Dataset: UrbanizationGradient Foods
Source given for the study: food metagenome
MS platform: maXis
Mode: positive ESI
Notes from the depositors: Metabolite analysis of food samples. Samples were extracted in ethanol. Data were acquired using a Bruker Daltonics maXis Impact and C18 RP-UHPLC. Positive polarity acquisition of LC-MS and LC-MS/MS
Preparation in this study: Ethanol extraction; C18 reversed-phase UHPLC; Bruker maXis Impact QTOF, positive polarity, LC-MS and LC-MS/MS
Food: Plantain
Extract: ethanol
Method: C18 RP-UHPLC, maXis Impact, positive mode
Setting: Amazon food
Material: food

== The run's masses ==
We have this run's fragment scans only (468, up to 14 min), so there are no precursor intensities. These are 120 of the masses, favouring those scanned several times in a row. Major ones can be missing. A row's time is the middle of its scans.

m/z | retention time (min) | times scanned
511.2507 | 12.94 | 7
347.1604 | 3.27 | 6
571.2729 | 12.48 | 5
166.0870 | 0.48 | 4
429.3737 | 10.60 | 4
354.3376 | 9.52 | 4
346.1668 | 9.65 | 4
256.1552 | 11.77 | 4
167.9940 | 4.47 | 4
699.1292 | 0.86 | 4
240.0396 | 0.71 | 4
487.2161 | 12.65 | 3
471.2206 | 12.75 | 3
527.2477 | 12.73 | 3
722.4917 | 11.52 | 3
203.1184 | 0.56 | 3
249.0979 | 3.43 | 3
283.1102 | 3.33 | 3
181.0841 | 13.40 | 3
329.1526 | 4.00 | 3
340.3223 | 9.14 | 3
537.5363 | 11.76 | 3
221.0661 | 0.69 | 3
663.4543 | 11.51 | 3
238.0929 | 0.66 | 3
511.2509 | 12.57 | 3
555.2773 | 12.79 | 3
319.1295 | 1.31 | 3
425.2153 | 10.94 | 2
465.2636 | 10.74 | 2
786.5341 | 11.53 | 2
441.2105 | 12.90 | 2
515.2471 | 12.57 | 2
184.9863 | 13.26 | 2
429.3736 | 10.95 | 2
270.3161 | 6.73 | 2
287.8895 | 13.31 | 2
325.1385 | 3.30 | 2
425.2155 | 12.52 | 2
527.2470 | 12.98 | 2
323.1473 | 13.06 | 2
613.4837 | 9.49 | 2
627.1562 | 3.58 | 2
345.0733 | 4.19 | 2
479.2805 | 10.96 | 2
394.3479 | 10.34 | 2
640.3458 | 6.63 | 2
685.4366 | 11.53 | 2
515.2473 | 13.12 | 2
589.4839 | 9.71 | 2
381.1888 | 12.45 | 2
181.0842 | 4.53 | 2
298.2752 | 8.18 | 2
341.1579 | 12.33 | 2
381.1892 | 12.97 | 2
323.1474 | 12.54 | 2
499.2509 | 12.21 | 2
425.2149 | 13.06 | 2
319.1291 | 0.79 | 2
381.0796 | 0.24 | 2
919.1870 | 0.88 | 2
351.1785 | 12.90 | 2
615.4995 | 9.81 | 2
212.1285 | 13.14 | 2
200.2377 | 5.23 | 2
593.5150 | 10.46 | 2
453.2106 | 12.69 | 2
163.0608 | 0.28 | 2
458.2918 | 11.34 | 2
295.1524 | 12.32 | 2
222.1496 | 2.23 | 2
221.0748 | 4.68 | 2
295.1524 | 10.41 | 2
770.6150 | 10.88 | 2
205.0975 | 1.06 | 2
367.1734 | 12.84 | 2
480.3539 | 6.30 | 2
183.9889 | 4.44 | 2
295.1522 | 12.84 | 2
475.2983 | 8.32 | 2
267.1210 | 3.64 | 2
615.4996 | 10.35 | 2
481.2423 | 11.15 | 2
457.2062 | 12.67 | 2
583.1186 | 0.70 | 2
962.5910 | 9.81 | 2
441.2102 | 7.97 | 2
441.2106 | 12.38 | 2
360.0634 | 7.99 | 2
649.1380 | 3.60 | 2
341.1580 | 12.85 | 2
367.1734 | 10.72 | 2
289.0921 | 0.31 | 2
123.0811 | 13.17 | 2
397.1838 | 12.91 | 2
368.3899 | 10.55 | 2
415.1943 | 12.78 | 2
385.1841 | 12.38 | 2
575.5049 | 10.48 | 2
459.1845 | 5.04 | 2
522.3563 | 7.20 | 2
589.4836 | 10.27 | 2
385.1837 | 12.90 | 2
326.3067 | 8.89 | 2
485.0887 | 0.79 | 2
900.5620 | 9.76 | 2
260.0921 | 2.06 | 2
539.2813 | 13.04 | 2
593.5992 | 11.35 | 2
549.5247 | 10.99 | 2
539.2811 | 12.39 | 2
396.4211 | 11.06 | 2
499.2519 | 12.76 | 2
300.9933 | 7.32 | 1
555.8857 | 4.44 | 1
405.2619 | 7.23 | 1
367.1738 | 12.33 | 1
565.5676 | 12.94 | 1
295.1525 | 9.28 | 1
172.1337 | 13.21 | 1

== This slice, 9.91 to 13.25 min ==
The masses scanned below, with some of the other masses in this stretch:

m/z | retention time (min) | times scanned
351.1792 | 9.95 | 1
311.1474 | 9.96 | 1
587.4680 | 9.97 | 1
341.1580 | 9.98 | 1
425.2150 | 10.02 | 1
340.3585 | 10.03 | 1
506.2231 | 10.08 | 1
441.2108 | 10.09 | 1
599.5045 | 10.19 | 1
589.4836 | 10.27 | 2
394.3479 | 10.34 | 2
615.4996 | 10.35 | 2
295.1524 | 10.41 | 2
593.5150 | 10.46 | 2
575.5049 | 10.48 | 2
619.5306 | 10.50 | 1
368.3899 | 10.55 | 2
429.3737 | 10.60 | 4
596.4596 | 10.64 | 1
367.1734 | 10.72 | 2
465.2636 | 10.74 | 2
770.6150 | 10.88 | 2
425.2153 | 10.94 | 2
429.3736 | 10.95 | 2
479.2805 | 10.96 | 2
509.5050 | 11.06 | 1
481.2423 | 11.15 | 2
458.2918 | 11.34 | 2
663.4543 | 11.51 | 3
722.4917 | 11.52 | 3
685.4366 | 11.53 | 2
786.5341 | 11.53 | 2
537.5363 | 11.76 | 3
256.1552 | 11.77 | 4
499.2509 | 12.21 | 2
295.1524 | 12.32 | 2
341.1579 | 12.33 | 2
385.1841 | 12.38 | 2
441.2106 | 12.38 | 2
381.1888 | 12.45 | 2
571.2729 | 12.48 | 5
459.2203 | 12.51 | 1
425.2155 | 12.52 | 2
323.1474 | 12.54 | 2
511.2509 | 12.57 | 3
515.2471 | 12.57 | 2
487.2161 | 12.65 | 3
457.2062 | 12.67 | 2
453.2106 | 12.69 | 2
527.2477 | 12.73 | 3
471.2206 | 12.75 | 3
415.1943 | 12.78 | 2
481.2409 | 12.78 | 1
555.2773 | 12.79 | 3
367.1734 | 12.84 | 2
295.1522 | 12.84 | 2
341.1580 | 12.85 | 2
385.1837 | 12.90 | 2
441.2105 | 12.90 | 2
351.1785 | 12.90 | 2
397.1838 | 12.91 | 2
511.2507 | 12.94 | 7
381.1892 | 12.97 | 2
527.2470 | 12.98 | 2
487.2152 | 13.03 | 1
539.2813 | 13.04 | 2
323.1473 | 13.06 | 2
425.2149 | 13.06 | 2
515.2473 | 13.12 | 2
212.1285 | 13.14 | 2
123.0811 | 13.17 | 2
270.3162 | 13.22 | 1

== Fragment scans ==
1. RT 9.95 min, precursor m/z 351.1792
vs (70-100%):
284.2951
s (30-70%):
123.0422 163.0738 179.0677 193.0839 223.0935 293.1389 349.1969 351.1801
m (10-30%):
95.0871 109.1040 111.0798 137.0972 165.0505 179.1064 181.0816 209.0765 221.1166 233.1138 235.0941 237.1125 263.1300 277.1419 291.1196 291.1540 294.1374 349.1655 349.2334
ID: Ion formula probably C17H28NaO6+. This scan alone may not settle the call.

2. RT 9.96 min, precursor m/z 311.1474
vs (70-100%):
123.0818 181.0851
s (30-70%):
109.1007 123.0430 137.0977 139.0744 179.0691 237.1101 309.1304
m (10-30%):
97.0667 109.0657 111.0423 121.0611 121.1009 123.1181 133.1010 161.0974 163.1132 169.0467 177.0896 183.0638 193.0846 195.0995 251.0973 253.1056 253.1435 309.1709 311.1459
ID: Ion formula probably C14H24NaO6+. This scan alone may not settle the call.

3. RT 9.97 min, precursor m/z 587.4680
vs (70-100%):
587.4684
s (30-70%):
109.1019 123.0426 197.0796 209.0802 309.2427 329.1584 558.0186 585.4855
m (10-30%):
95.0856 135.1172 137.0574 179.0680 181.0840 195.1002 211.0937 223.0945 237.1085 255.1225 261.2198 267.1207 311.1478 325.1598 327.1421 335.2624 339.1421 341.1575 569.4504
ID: Composition C37H63O5+; not identified further. This scan alone may not settle the call.

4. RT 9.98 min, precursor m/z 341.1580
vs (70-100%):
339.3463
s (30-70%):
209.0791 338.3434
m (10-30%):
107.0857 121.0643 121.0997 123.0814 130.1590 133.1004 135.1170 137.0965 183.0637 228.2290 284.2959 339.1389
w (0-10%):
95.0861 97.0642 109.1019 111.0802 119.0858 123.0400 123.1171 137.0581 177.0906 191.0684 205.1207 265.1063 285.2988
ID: Ion formula probably C15H26NaO7+. This ion alone may not settle the call.

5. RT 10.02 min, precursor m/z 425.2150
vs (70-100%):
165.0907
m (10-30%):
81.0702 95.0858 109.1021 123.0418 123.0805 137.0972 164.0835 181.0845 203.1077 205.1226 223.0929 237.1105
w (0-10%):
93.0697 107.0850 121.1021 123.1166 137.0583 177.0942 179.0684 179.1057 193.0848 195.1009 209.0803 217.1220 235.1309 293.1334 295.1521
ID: Likely formula C20H34O8 ([M+Na]+, ion C20H34NaO8+). This scan alone may not settle the call.

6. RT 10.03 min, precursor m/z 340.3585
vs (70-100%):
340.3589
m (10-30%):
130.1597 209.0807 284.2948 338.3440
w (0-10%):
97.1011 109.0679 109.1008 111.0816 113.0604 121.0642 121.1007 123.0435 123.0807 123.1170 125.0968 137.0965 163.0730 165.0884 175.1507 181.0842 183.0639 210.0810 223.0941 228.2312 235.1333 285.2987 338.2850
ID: Likely formula C22H45NO ([M+H]+, ion C22H46NO+).

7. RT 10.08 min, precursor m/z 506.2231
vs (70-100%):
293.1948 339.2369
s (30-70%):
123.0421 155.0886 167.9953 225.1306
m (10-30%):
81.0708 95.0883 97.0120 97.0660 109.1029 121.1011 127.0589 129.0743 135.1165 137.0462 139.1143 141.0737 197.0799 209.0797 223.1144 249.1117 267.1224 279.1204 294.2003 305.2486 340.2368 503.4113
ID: By mass alone: 121.1011 C9H13+, 81.0708 C6H9+. Formula: undetermined. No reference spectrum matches.

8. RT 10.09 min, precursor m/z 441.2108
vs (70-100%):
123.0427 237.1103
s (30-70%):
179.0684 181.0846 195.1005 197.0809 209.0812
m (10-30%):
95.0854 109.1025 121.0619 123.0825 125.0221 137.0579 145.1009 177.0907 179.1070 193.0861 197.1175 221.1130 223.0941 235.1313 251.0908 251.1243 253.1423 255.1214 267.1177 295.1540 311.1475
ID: Neutral losses: C6H10O4 to 295.1540. Ion formula probably C20H34NaO9+. This scan alone may not settle the call.

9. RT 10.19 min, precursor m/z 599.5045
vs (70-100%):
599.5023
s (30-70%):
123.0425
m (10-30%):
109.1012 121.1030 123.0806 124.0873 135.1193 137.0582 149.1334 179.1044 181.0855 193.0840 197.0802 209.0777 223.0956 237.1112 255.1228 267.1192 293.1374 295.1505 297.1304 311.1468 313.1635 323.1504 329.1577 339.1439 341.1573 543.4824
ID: Ion formula probably C39H67O4+.

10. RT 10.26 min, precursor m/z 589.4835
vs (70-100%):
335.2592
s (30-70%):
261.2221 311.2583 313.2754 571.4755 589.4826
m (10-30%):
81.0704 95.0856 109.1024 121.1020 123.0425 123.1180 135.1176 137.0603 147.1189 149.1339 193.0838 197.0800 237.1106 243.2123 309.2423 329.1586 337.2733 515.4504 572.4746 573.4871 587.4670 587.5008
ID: Neutral losses: H2O to 571.4755. Likely formula C37H64O5 ([M+H]+, ion C37H65O5+). Class: Glycerolipids.

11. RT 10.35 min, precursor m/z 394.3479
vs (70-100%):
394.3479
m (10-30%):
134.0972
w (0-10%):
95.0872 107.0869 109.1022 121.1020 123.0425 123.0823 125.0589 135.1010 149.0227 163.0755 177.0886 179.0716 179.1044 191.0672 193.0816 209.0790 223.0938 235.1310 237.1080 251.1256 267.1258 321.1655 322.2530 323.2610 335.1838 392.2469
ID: [M+H]+ of C28H43N; best candidate, uncertain: DODPA, CC(C)(C)CC(C)(C)c1ccc(Nc2ccc(C(C)(C)CC(C)(C)C)cc2)cc1. Class: Benzene and substituted derivatives.
Candidates for C28H43N [M+H]+, with the chance of each:
- DODPA, CC(C)(C)CC(C)(C)c1ccc(Nc2ccc(C(C)(C)CC(C)(C)C)cc2)cc1 65%
- CCCCCC(C)(C)c1ccc(Nc2ccc(C(C)(C)CCCCC)cc2)cc1 5%
- not listed 30%

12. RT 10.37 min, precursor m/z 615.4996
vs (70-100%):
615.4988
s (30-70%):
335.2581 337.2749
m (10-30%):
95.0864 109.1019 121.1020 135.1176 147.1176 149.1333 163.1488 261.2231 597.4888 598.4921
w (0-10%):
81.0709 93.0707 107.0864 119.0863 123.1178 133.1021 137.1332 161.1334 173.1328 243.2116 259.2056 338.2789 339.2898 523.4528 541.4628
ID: Composition C39H67O5+; not identified further. Class: Glycerolipids.

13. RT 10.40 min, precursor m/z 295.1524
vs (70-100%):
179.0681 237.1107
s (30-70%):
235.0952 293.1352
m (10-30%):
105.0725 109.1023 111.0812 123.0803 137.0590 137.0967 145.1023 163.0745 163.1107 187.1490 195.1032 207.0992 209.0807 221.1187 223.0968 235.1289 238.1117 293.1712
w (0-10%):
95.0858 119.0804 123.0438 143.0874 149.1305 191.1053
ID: Neutral losses: C5H8O4 to 163.1107. By mass alone: 145.1023 C11H13+, 137.0967 C9H13O+, 111.0812 C7H11O+, 95.0858 C7H11+. Formula: undetermined. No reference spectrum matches.

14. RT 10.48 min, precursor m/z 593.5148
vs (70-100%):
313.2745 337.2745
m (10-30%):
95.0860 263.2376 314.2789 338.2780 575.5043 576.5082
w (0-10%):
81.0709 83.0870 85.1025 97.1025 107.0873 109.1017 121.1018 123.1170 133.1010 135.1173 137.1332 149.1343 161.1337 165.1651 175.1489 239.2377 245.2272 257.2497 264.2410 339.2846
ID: Neutral losses: H2O to 575.5043. Ion formula probably C37H69O5+.

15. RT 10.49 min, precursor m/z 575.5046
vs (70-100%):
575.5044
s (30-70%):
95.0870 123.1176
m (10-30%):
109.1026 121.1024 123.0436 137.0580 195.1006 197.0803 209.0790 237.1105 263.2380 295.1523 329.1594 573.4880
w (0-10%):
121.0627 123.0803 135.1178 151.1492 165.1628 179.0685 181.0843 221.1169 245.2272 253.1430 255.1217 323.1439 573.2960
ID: Composition C37H67O4+; not identified further.

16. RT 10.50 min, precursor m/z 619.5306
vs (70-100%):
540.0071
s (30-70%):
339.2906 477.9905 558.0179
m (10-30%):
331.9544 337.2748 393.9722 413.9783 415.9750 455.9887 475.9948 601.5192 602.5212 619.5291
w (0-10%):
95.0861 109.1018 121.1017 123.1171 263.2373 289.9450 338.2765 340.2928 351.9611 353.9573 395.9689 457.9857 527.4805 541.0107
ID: Ion formula probably C39H71O5+. Some main peaks are unassigned, so the spectrum may be mixed.

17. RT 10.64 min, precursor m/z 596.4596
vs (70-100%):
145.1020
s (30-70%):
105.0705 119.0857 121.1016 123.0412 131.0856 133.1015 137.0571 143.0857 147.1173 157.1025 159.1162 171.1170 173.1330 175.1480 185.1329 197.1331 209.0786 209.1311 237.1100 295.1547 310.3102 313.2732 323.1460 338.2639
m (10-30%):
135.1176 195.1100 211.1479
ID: By mass alone: 171.1170 C13H15+, 147.1173 C11H15+, 145.1020 C11H13+, 133.1015 C10H13+, 119.0857 C9H11+. Formula: undetermined. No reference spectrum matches.

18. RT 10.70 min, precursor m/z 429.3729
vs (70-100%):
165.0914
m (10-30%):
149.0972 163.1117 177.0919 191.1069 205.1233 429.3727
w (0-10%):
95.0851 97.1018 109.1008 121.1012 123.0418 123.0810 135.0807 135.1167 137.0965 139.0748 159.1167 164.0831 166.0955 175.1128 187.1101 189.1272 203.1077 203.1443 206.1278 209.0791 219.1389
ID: Likely formula C29H48O2 ([M+H]+, ion C29H49O2+).

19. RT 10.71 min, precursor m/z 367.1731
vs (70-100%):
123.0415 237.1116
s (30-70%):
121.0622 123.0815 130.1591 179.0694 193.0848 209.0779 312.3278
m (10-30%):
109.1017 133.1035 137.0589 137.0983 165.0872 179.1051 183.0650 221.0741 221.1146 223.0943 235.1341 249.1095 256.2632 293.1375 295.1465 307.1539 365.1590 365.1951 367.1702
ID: Neutral losses: C6H10O4 to 221.1146. Ion formula probably C17H28NaO7+. This scan alone may not settle the call.

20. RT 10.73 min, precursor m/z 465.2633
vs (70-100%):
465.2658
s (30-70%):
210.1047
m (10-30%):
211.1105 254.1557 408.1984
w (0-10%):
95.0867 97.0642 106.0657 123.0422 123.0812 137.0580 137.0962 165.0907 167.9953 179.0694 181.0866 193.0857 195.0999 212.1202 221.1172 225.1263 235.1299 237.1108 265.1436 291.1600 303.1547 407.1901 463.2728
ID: By mass alone: 123.0812 C8H11O+, 106.0657 C7H8N+. Formula: undetermined. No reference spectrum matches.

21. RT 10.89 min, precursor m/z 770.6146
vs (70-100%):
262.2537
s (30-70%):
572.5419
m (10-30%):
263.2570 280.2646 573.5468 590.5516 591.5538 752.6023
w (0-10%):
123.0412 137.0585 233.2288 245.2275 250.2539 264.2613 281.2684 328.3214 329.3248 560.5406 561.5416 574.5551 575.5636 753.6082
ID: [M+H]+ of HexCer 38:2;O3, C44H83NO9.

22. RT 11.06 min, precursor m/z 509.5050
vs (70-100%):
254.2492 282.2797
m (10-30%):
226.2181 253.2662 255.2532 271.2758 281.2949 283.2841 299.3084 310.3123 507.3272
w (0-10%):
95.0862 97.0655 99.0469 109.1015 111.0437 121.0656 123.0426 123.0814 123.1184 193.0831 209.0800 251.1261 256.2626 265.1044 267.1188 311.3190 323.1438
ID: Likely formula C32H64N2O2 ([M+H]+, ion C32H65N2O2+). Class: Fatty Acyls.
Candidates for C32H64N2O2 [M+H]+, with the chance of each:
- N-[2-(tetradecanoylamino)ethyl]hexadecanamide, CCCCCCCCCCCCCCCC(=O)NCCNC(=O)CCCCCCCCCCCCC 50%
- not listed 50%

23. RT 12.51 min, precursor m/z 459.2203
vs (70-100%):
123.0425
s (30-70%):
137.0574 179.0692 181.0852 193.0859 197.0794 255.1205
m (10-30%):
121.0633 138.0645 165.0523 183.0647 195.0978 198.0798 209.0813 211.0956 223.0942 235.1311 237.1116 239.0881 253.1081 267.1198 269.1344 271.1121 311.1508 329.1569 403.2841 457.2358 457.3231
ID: Ion formula probably C20H36NaO10+. This ion alone may not settle the call.

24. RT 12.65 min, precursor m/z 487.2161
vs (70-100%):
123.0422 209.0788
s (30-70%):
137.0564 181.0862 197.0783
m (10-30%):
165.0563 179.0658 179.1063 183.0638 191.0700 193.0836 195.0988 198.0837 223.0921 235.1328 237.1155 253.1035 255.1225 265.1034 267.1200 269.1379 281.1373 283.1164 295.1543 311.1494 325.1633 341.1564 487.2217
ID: Neutral losses: C6H10O5 to 325.1633. Formula: undetermined. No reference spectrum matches.

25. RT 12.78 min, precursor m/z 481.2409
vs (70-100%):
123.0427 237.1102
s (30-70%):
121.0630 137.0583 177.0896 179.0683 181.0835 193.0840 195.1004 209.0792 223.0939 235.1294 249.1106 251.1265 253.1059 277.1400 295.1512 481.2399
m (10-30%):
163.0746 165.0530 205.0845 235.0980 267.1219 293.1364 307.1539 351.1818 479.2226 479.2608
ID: Ion formula probably C23H38NaO9+. This scan alone may not settle the call.

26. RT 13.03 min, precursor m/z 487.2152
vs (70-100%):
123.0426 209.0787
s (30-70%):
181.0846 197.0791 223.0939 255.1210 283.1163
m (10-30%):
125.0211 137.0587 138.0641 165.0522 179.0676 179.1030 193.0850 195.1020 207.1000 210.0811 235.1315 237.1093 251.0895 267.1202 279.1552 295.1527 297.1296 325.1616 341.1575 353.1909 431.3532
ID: Neutral losses: C6H10O4 to 341.1575, C6H10O5 to 325.1616. Formula: undetermined. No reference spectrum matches.

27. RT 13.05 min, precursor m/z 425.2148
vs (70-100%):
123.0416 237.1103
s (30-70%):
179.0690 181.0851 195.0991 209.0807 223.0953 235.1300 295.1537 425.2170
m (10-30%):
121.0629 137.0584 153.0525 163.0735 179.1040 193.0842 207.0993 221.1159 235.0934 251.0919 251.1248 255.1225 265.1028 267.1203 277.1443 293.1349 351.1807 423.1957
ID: Likely formula C20H34O8 ([M+Na]+, ion C20H34NaO8+).

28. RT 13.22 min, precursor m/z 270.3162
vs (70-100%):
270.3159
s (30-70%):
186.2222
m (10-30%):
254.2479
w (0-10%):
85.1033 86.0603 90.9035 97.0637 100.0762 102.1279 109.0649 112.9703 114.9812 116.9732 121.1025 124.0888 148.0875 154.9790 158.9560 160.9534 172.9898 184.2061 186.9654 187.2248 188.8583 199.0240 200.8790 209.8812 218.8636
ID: Composition C18H40N+; not identified further. Class: Organonitrogen compounds.

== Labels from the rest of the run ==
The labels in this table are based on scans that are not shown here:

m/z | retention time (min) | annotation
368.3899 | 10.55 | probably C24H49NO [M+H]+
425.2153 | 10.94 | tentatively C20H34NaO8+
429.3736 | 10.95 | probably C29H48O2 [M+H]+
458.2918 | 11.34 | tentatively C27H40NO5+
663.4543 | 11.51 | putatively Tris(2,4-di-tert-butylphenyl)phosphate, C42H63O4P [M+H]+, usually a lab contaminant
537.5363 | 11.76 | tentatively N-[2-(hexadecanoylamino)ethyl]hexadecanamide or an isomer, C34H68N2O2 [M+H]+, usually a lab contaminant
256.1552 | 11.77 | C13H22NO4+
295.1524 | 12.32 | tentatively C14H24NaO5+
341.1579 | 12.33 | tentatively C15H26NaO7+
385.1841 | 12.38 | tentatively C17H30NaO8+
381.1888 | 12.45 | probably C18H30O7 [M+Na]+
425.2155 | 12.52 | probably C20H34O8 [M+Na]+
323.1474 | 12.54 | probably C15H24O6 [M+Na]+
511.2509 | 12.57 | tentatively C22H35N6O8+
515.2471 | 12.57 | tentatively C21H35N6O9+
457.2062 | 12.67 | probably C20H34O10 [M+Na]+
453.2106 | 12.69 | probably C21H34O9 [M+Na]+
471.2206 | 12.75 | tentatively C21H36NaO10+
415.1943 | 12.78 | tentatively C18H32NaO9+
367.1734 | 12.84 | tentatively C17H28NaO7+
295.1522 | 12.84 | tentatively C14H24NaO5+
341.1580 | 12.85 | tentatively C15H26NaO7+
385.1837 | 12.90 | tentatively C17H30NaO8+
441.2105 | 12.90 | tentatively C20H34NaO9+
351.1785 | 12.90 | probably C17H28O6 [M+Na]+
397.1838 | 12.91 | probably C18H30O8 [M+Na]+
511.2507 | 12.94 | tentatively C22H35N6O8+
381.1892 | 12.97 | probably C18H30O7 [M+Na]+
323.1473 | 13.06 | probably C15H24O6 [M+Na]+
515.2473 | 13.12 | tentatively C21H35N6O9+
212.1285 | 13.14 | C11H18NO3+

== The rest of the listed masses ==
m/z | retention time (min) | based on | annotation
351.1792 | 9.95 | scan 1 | tentatively C17H28NaO6+
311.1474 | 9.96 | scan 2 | tentatively C14H24NaO6+
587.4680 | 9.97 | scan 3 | probably C37H63O5+
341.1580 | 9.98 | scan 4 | tentatively C15H26NaO7+
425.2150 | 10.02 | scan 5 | probably C20H34O8 [M+Na]+
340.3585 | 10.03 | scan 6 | probably C22H45NO [M+H]+
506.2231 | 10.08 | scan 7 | no label
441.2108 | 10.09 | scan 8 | tentatively C20H34NaO9+
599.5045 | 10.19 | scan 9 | tentatively C39H67O4+
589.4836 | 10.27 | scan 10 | probably C37H64O5 [M+H]+
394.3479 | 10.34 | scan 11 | tentatively DODPA, C28H43N [M+H]+, usually a lab contaminant
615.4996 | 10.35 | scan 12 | C39H67O5+
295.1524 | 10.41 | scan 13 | no label
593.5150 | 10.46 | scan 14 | tentatively C37H69O5+
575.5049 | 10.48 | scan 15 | probably C37H67O4+
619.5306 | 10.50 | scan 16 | tentatively C39H71O5+ (the spectrum may be mixed)
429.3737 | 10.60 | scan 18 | probably C29H48O2 [M+H]+
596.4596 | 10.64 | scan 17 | no label
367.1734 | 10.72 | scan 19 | tentatively C17H28NaO7+
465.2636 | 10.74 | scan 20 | no label
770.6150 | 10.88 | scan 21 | HexCer 38:2;O3, C44H83NO9 [M+H]+
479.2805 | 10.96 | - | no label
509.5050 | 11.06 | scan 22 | probably C32H64N2O2 [M+H]+
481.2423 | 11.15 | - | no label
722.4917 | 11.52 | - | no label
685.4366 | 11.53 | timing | probably [M+Na]+ of the molecule that gives 663.4543 (putatively Tris(2,4-di-tert-butylphenyl)phosphate), usually a lab contaminant
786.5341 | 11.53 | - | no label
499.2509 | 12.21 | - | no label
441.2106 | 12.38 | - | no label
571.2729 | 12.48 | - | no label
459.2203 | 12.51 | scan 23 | tentatively C20H36NaO10+
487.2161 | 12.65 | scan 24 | no label
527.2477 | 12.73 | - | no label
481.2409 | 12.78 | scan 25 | tentatively C23H38NaO9+
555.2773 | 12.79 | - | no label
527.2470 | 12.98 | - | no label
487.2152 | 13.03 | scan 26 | no label
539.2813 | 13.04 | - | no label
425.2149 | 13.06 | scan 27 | probably C20H34O8 [M+Na]+
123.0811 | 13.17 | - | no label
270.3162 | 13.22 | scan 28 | C18H40N+

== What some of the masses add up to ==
- At 11.51 min, 2 masses probably come from one molecule, putatively Tris(2,4-di-tert-butylphenyl)phosphate (C42H63O4P), usually a lab contaminant: 663.4543 [M+H]+ and 685.4366 [M+Na]+.